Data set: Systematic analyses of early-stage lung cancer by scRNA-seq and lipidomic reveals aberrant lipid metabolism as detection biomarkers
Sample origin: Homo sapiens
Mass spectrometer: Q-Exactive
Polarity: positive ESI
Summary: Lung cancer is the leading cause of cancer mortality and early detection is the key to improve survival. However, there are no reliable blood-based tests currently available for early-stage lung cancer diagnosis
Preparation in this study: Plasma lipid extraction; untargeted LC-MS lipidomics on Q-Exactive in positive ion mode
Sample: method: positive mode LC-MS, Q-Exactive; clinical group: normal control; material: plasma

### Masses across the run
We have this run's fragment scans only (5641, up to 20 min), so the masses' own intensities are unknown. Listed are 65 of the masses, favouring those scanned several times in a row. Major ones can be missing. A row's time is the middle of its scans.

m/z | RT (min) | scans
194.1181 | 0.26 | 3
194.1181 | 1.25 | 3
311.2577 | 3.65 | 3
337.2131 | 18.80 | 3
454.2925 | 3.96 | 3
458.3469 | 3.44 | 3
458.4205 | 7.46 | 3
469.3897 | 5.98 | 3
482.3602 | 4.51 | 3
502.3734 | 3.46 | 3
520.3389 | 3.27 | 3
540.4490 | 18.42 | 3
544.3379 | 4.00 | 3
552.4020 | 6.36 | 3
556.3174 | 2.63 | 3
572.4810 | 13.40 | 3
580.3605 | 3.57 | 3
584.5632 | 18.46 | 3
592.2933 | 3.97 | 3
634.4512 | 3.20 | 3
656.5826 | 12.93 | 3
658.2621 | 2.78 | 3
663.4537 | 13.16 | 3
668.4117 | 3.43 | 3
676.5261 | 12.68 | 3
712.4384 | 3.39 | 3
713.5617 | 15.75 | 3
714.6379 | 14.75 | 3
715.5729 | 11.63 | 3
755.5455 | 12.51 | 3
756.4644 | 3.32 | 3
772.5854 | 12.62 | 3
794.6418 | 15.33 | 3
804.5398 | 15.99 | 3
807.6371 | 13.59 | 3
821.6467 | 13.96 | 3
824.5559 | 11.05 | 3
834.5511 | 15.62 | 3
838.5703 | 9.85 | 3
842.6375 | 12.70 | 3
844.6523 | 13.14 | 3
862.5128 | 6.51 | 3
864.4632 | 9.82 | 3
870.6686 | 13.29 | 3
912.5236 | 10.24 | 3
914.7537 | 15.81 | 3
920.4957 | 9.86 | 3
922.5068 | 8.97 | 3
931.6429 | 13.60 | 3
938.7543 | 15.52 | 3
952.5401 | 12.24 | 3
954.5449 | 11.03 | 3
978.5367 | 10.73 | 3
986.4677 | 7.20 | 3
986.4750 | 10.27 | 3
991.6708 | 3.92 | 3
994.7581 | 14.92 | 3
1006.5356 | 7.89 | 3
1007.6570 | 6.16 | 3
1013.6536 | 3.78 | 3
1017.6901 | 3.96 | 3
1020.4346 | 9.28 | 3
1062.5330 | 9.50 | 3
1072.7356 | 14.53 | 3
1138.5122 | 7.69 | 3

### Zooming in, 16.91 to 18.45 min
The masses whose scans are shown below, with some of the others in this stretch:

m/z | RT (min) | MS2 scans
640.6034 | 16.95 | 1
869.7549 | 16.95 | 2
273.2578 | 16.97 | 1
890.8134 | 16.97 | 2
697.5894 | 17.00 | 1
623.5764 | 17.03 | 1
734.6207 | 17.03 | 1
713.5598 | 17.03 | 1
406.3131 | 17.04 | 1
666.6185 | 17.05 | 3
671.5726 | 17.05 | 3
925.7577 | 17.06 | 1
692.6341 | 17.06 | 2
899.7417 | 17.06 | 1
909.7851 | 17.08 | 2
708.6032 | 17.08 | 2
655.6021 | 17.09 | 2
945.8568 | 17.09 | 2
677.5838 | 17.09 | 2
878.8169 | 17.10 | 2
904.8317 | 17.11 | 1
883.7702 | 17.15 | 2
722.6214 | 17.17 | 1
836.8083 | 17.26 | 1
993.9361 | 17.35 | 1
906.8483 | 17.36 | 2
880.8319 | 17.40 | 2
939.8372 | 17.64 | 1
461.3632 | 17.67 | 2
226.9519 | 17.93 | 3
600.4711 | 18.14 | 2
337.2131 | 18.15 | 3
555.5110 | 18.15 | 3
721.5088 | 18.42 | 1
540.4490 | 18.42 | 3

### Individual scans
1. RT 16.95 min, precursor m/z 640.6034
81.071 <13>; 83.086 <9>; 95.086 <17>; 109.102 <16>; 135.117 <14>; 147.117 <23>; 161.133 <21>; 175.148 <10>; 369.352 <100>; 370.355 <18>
Fragments: 369.352 C27H45+, 161.133 C12H17+, 147.117 C11H15+. cholesteryl ester; CE 16:1; C43H74O2; [M+NH4]+. Double-bond position and branching are not determined.

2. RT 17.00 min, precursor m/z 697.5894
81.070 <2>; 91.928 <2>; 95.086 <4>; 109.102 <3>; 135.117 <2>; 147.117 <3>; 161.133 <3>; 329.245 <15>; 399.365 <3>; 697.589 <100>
Assigned ions: 329.245 C20H34NaO2+, 161.133 C12H17+, 147.117 C11H15+, 95.086 C7H11+. Tentatively the lipid CE 20:3 (C47H78O2, [M+Na]+). Estimated probability 0.54.

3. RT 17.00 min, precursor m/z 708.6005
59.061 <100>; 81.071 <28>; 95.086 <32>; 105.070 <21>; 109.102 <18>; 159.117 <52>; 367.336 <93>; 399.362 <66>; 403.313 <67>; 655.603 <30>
Assigned product ions: 367.336 C27H43+, 159.117 C12H15+. Best ion formula, uncertain: C44H83ClNO3+. Estimated probability 0.86.

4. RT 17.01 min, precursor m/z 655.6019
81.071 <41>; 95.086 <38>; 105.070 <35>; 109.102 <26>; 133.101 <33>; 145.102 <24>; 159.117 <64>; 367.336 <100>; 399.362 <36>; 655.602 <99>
Fragment formulas: 399.362 C28H47O+, 367.336 C27H43+, 159.117 C12H15+, 105.070 C8H9+, 95.086 C7H11+, 81.071 C6H9+. C44H79O3+; most likely C44H78O3 as [M+H]+. No structure assigned. Estimated probability 0.88. Likely class: Steroids and steroid derivatives.

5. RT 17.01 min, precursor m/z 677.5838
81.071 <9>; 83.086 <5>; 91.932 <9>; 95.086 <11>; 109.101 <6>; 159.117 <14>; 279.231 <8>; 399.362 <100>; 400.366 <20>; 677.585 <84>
Comes out with scan 4, and together they fit one molecule, C44H78O3, as [M+H]+ there and [M+Na]+ here. That would make the ion C44H78NaO3+.

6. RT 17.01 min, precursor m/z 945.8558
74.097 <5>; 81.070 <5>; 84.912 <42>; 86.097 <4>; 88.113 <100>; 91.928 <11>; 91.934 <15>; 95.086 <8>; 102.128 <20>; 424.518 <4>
Best ion formula, uncertain: C59H113N2O6+. This ion alone may not settle the call. Estimated probability 0.88.

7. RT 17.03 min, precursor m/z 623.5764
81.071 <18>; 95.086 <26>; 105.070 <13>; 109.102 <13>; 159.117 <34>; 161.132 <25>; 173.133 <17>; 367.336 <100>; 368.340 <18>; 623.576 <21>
Elutes with scan 1, and the two masses fit one molecule, C43H74O2, as [M+NH4]+ there and [M+H]+ here. The ion is then C43H75O2+.
Candidates, with the chance of each: CCCCCCCCCCCCCCCC(=O)OC1CCC2(C)C(=CC=C3C2CCC2(C)C3CCC2C(C)CCCC(C)C)C1 as [M+H]+ 0.17; CCCCCCCCCCCCCCCC(=O)OC1CCC2(C)C3CCC4(C)C(C(C)CCCC(C)C)CCC4C3CC3OC32C1 as [M+H-H2O]+ 0.04; something else 0.79

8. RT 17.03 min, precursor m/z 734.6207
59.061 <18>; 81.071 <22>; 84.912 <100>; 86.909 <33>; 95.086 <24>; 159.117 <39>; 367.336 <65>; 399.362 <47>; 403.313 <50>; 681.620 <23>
Low-mass fragments fit 95.086 C7H11+, 81.071 C6H9+, 59.061 C2H7N2+.

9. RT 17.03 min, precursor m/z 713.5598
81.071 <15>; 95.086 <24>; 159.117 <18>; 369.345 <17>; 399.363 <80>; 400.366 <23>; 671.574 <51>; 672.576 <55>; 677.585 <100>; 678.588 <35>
Comes out with scan 2, and the two masses fit one molecule, C47H78O2, as [M+Na]+ there and [M+K]+ here. The ion is then C47H78KO2+.

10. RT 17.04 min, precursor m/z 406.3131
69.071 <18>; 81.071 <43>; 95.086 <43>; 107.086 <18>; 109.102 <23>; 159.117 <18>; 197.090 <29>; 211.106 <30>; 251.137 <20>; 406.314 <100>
Low-mass fragments fit 109.102 C8H13+, 107.086 C8H11+, 95.086 C7H11+, 81.071 C6H9+, 69.071 C5H9+. Candidate ion formulas, none certain: C21H44NO6+, score 0.27.

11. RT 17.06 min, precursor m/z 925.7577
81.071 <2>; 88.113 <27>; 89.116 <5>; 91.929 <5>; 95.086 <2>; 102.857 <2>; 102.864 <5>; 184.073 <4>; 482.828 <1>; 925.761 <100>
The ion is C57H106KO6+. This ion alone may not settle the call.

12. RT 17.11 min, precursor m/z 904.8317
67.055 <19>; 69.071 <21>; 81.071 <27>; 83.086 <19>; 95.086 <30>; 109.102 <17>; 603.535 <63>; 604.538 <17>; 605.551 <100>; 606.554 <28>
Fragments: 605.551 C39H73O4+, 603.535 C39H71O4+, 95.086 C7H11+. Level 3: TG 54:2 | C57H106O6 | [M+NH4]+.

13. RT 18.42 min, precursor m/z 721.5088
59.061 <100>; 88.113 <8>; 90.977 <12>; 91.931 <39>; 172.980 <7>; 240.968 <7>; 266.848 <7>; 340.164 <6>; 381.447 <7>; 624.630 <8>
Low-mass fragments fit 88.113 C5H14N+, 59.061 C2H7N2+.

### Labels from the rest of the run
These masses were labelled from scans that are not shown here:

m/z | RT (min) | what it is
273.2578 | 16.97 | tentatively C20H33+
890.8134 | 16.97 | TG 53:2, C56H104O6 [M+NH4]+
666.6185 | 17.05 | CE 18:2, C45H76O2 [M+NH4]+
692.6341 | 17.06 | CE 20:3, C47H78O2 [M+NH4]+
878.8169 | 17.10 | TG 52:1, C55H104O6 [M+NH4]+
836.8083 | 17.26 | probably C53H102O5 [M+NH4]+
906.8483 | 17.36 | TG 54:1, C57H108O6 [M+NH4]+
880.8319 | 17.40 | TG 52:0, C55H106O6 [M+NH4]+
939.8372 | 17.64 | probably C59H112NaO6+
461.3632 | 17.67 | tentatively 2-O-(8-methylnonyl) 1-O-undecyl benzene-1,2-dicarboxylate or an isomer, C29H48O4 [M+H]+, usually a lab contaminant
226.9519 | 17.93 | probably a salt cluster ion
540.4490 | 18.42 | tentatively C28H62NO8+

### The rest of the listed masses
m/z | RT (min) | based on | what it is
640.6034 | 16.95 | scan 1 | CE 16:1, C43H74O2 [M+NH4]+
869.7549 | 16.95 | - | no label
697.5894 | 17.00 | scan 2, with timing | probably [M+Na]+ of the molecule that gives 692.6341 (CE 20:3)
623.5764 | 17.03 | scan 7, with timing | probably [M+H]+ of the molecule that gives 640.6034 (CE 16:1)
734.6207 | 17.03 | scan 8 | no label
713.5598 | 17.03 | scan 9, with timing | probably [M+K]+ of the molecule that gives 692.6341 (CE 20:3)
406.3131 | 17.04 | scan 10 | no label
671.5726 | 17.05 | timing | probably [M+Na]+ of the molecule that gives 666.6185 (CE 18:2)
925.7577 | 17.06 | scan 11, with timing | probably [M+K]+ of the molecule that gives 904.8317 (TG 54:2)
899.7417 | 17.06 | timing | probably [M+K]+ of the molecule that gives 878.8169 (TG 52:1)
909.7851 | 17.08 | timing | probably [M+Na]+ of the molecule that gives 904.8317 (TG 54:2)
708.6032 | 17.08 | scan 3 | tentatively C44H83ClNO3+
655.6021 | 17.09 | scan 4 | probably C44H78O3 [M+H]+
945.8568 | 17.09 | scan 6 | tentatively C59H113N2O6+
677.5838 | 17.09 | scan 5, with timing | probably [M+Na]+ of the molecule that gives 655.6021 (C44H78O3)
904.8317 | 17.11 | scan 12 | TG 54:2, C57H106O6 [M+NH4]+
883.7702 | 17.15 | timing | probably [M+Na]+ of the molecule that gives 878.8169 (TG 52:1)
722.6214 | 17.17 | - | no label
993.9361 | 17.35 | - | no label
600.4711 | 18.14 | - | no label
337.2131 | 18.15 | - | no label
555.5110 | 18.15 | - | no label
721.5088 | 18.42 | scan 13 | no label

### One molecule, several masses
- At 16.95 min, 2 masses probably come from one molecule, CE 16:1 (C43H74O2): 640.6034 [M+NH4]+ and 623.5764 [M+H]+.
- At 17.05 min, 2 masses probably come from one molecule, CE 18:2 (C45H76O2): 666.6185 [M+NH4]+ and 671.5726 [M+Na]+.
- At 17.06 min, 3 masses probably come from one molecule, CE 20:3 (C47H78O2): 692.6341 [M+NH4]+, 697.5894 [M+Na]+ and 713.5598 [M+K]+.
- At 17.09 min, 2 masses probably come from one molecule, C44H78O3: 655.6021 [M+H]+ and 677.5838 [M+Na]+.
- At 17.10 min, 3 masses probably come from one molecule, TG 52:1 (C55H104O6): 878.8169 [M+NH4]+, 883.7702 [M+Na]+ and 899.7417 [M+K]+.
- At 17.11 min, 3 masses probably come from one molecule, TG 54:2 (C57H106O6): 904.8317 [M+NH4]+, 909.7851 [M+Na]+ and 925.7577 [M+K]+.